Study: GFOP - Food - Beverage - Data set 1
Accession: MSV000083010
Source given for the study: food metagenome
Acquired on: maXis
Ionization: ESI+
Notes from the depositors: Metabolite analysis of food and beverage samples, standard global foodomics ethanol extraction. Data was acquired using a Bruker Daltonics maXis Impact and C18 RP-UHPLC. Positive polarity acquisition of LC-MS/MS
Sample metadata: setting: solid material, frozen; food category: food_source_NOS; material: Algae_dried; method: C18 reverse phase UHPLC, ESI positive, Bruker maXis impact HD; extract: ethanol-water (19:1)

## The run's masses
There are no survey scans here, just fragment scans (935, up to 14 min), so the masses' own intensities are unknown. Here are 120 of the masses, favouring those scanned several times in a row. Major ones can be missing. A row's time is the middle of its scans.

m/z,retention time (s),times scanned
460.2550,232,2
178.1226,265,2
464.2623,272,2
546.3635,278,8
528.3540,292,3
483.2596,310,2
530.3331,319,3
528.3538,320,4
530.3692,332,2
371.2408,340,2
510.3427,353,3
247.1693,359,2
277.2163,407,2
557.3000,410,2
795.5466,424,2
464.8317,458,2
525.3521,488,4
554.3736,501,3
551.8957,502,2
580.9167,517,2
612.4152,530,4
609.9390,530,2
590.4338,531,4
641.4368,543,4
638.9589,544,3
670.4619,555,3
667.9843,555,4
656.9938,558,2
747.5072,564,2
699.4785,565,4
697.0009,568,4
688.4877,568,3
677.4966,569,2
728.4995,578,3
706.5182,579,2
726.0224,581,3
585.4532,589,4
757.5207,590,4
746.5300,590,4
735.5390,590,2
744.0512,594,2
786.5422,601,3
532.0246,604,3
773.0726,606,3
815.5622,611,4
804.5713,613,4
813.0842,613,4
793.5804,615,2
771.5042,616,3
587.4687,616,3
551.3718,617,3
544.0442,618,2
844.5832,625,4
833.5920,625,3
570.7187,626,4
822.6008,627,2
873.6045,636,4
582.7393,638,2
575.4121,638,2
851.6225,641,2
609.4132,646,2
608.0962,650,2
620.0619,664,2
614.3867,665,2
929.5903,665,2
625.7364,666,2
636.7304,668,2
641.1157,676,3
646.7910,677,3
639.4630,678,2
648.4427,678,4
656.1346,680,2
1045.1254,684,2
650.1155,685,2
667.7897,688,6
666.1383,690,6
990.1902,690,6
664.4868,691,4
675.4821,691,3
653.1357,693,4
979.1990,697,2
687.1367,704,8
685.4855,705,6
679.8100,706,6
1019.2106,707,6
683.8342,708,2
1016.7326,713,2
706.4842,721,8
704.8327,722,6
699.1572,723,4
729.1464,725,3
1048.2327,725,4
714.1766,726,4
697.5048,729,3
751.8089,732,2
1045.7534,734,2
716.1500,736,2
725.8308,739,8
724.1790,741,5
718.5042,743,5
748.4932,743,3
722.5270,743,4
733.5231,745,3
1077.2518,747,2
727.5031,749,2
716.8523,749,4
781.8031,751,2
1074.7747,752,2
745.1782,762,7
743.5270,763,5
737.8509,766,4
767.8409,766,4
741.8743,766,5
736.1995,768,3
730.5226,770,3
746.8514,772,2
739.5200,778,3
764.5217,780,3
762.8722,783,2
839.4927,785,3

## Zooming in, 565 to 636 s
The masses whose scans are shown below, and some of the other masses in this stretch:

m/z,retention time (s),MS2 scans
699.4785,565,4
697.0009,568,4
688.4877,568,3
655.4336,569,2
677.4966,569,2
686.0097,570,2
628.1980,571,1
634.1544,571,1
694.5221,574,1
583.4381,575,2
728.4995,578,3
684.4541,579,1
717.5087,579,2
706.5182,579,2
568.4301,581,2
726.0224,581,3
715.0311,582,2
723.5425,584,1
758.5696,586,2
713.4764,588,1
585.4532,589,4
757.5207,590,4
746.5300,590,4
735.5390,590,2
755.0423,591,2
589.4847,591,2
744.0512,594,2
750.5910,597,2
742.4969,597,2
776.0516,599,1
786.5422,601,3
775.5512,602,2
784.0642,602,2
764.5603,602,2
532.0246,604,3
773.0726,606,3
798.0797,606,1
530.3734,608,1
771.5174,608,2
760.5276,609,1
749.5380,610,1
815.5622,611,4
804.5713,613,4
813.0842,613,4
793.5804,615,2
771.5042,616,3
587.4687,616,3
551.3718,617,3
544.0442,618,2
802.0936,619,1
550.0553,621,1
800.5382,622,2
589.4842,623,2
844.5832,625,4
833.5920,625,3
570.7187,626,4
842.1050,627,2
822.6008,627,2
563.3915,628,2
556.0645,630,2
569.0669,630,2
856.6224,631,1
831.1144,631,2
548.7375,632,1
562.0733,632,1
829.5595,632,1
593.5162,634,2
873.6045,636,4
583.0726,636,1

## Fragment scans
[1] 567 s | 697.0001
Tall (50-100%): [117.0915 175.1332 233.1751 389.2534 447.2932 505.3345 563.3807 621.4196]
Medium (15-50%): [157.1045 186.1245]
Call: Fragments with one fitting formula: 117.0915 C6H13O2+. No confident formula. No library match.

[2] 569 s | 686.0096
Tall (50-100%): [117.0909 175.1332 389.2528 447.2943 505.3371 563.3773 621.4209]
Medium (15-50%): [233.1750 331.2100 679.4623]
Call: No confident formula. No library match.

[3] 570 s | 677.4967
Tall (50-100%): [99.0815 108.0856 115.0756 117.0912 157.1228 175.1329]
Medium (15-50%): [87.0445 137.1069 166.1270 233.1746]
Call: Fragments with one fitting formula: 157.1228 C9H17O2+, 137.1069 C8H13N2+, 117.0912 C6H13O2+, 115.0756 C6H11O2+, 87.0445 C4H7O2+. No confident formula. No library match.

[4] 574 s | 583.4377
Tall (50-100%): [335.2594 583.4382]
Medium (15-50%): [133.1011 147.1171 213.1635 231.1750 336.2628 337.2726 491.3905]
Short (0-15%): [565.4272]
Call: Losses from the precursor: H2O to 565.4272. Assigned ions: 491.3905 C34H51O2+, 335.2594 C21H35O3+, 231.1750 C16H23O+, 213.1635 C16H21+, 147.1171 C11H15+, 133.1011 C10H13+. Tentative composition C37H59O5+.

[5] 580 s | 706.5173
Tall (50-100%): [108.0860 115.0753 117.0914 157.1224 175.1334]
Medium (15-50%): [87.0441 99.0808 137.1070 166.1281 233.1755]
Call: Fragments with one fitting formula: 157.1224 C9H17O2+, 137.1070 C8H13N2+, 117.0914 C6H13O2+, 99.0808 C6H11O+, 87.0441 C4H7O2+. No confident formula. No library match.

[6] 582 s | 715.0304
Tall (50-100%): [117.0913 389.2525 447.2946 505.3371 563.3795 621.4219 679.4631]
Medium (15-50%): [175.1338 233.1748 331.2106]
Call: Fragments with one fitting formula: 117.0913 C6H13O2+. No confident formula. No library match.

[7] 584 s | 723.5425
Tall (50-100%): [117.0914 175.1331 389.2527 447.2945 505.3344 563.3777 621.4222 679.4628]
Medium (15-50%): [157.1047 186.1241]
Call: Fragments with one fitting formula: 117.0914 C6H13O2+. No confident formula. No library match.

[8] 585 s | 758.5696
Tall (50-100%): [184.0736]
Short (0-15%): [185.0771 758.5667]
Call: Lipid: PC 34:2 (C42H80NO8P, [M+H]+).

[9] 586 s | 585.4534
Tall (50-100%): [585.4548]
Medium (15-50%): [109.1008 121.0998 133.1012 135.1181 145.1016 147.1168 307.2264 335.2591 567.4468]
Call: Assigned product ions: 335.2591 C21H35O3+, 307.2264 C19H31O3+, 133.1012 C10H13+, 109.1008 C8H13+. Tentative composition C37H61O5+.

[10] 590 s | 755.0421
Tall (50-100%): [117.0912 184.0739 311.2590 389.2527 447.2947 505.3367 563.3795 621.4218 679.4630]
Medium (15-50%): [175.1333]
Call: Fragments with one fitting formula: 117.0912 C6H13O2+. No confident formula. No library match.

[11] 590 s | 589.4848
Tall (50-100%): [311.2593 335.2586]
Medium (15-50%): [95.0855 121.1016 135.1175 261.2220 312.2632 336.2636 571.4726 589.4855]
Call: Peaks explained: 335.2586 C21H35O3+, 311.2593 C19H35O3+. The ion is C37H65O5+. Class: Glycerolipids.

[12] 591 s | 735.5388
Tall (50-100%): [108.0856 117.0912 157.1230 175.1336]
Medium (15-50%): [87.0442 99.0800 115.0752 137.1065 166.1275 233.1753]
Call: Fragments with one fitting formula: 157.1230 C9H17O2+, 137.1065 C8H13N2+, 117.0912 C6H13O2+, 87.0442 C4H7O2+. No confident formula. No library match.

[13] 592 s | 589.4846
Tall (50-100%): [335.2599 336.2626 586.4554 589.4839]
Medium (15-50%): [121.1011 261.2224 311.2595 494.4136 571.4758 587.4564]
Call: Peaks explained: 311.2595 C19H35O3+, 261.2224 C18H29O+. Tentative composition C37H65O5+.

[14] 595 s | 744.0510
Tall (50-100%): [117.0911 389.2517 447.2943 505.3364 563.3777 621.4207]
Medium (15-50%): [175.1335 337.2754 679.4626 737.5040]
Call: Fragments with one fitting formula: 117.0911 C6H13O2+. No confident formula. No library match.

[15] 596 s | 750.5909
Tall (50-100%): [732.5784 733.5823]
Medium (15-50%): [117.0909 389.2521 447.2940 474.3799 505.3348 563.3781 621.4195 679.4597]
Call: Losses from the precursor: H2O to 732.5784. Tentative composition C44H80NO8+. A better scan would help confirm this.

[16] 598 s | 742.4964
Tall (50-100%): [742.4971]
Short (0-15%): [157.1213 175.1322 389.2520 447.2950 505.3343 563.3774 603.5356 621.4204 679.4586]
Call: No confident formula. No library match.

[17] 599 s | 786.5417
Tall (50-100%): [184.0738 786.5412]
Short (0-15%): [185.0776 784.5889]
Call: Tentative composition C46H77NO7P+. Another ion of the same compound would help confirm this.

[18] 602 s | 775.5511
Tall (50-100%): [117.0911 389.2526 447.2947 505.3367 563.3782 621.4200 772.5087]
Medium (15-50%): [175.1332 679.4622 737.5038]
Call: Fragments with one fitting formula: 117.0911 C6H13O2+. No confident formula. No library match.

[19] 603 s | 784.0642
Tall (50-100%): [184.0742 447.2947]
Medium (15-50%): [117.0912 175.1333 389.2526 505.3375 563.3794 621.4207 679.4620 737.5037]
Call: Fragments with one fitting formula: 117.0912 C6H13O2+. No confident formula. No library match.

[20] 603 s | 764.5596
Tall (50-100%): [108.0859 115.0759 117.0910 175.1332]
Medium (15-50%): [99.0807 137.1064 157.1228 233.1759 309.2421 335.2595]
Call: Likely formula C44H78NO7P ([M+H]+, ion C44H79NO7P+). A better scan would help confirm this.

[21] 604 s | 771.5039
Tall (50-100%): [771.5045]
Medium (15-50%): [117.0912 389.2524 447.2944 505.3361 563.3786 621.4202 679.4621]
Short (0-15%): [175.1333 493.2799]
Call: Fragments with one fitting formula: 117.0912 C6H13O2+. No confident formula. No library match.

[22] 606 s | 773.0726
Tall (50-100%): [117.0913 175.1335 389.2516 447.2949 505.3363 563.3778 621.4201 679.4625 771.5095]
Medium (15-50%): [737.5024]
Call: Fragments with one fitting formula: 117.0913 C6H13O2+. No confident formula. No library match.

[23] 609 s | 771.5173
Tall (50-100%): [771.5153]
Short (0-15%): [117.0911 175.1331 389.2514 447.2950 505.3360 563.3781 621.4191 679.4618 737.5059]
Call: The ion is C42H76O10P+. A better scan would help confirm this.

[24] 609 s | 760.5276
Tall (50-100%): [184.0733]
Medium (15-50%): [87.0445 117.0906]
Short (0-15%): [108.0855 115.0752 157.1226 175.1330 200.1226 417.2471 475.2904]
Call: Peaks explained: 184.0733 C5H15NO4P+, 157.1226 C9H17O2+, 117.0906 C6H13O2+, 87.0445 C4H7O2+. Level 3: PC O-36:8 | C44H74NO7P | [M+H]+.

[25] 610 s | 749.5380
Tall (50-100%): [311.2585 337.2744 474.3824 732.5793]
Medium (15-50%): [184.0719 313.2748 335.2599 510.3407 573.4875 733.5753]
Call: No confident formula. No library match.

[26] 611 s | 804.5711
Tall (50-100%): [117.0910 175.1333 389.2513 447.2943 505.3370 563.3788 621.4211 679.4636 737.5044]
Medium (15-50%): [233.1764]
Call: No confident formula. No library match.

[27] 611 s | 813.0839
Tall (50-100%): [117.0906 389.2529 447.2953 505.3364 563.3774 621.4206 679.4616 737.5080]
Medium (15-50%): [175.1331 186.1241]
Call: No confident formula. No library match.

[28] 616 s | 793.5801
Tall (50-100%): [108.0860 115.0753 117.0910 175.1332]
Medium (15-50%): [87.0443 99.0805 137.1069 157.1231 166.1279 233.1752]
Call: Fragments with one fitting formula: 137.1069 C8H13N2+, 87.0443 C4H7O2+. No confident formula. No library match.

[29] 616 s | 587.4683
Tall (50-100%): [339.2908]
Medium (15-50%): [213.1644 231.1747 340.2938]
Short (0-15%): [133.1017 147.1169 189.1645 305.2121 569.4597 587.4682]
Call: Assigned product ions: 339.2908 C21H39O3+, 231.1747 C16H23O+, 213.1644 C16H21+, 189.1645 C14H21+, 147.1169 C11H15+, 133.1017 C10H13+. Likely formula C37H62O5 ([M+H]+, ion C37H63O5+). Class: Glycerolipids.

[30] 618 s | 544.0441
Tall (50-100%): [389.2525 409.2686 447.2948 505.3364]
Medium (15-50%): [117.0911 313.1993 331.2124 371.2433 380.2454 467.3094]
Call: Fragments with one fitting formula: 117.0911 C6H13O2+. No confident formula. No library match.

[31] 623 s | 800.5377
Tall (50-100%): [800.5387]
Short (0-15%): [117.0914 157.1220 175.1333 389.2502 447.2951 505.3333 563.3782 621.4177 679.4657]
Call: Fragments with one fitting formula: 117.0914 C6H13O2+. No confident formula. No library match.

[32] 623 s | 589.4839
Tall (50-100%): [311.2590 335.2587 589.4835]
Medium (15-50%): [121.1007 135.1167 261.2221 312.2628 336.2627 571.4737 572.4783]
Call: Assigned ions: 335.2587 C21H35O3+, 311.2590 C19H35O3+, 261.2221 C18H29O+. The ion is C37H65O5+. Class: Glycerolipids.

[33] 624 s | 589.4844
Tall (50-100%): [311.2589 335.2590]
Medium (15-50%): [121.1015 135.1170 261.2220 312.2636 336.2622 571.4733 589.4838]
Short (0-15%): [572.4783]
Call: The ion is C37H65O5+. Class: Glycerolipids.

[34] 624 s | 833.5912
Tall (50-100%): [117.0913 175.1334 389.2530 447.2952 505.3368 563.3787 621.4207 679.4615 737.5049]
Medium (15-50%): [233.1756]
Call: Tentative composition C48H83NO8P+. What was isolated is the M+1 isotope of that ion.

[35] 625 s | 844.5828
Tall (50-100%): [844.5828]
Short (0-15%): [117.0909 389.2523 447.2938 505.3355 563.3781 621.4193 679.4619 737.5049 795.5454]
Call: Tentative composition C49H83NO8P+. A better scan would help confirm this.

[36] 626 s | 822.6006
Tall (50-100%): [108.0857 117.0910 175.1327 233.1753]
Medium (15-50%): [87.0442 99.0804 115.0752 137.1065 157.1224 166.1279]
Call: Likely the lipid PE 40:2 (C45H86NO8P, [M+Na]+). Another ion of the same compound would help confirm this.

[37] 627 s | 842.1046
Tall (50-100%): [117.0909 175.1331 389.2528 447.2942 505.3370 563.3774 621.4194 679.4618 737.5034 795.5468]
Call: No confident formula. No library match.

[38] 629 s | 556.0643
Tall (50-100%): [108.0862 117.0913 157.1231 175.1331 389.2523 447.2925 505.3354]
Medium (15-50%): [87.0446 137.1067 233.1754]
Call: Fragments with one fitting formula: 157.1231 C9H17O2+, 137.1067 C8H13N2+, 117.0913 C6H13O2+, 87.0446 C4H7O2+. No confident formula. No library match.

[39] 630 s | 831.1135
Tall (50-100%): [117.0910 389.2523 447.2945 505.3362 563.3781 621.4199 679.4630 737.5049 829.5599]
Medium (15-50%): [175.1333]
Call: No confident formula. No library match.

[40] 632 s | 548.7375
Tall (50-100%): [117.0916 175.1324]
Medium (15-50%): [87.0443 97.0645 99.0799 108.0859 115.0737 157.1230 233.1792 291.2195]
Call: Fragments with one fitting formula: 157.1230 C9H17O2+, 117.0916 C6H13O2+, 87.0443 C4H7O2+. No confident formula. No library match.

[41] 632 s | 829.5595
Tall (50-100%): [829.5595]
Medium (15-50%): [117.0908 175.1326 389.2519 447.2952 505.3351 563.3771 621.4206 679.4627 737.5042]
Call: No confident formula. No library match.

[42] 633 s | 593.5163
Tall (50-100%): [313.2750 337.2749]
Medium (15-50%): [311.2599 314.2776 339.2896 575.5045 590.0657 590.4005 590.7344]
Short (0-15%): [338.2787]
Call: Assigned product ions: 575.5045 C37H67O4+, 339.2896 C21H39O3+, 337.2749 C21H37O3+, 313.2750 C19H37O3+. Likely formula C37H68O5 ([M+H]+, ion C37H69O5+). Class: Glycerolipids.

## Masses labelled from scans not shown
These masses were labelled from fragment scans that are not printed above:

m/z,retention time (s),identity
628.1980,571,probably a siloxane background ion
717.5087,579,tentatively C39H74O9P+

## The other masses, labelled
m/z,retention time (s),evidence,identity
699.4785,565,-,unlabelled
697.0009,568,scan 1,unlabelled
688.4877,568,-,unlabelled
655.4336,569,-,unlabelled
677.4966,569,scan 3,unlabelled
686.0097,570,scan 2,unlabelled
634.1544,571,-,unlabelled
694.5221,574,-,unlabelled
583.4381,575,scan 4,tentatively C37H59O5+
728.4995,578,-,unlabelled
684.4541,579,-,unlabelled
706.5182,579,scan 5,unlabelled
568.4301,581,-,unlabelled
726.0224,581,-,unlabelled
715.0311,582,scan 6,unlabelled
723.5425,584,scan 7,unlabelled
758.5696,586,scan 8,"PC 34:2, C42H80NO8P [M+H]+"
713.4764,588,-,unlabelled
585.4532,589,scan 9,tentatively C37H61O5+
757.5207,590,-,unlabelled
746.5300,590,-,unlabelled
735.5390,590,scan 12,unlabelled
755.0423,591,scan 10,unlabelled
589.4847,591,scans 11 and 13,C37H65O5+
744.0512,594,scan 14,unlabelled
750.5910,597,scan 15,tentatively C44H80NO8+
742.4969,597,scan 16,unlabelled
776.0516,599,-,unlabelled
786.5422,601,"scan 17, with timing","tentatively C46H77NO7P+, though it may just be [M+Na]+ of the molecule that gives 764.5603 (C44H78NO7P)"
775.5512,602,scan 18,unlabelled
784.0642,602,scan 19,unlabelled
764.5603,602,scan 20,probably C44H78NO7P [M+H]+
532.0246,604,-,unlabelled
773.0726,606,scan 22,unlabelled
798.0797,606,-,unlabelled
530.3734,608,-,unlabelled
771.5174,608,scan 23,probably C42H76O10P+
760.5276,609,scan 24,"PC O-36:8, C44H74NO7P [M+H]+"
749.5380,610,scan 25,unlabelled
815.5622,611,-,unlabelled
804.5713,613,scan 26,unlabelled
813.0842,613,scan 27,unlabelled
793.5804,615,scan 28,unlabelled
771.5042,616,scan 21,unlabelled
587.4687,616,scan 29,probably C37H62O5 [M+H]+
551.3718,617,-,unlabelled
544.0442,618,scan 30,unlabelled
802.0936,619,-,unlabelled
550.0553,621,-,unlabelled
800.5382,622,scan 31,unlabelled
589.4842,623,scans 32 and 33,C37H65O5+
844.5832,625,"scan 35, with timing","tentatively C49H83NO8P+, though it may just be [M+2Na-H]+ of the molecule that gives 822.6008 (likely PE 40:2)"
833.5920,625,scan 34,perhaps an isotope peak of C48H83NO8P+
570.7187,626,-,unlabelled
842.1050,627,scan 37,unlabelled
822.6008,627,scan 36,"likely PE 40:2, C45H86NO8P [M+Na]+"
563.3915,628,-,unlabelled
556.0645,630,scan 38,unlabelled
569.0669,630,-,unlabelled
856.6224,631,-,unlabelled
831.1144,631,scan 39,unlabelled
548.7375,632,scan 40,unlabelled
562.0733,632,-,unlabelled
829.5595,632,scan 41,unlabelled
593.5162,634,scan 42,probably C37H68O5 [M+H]+
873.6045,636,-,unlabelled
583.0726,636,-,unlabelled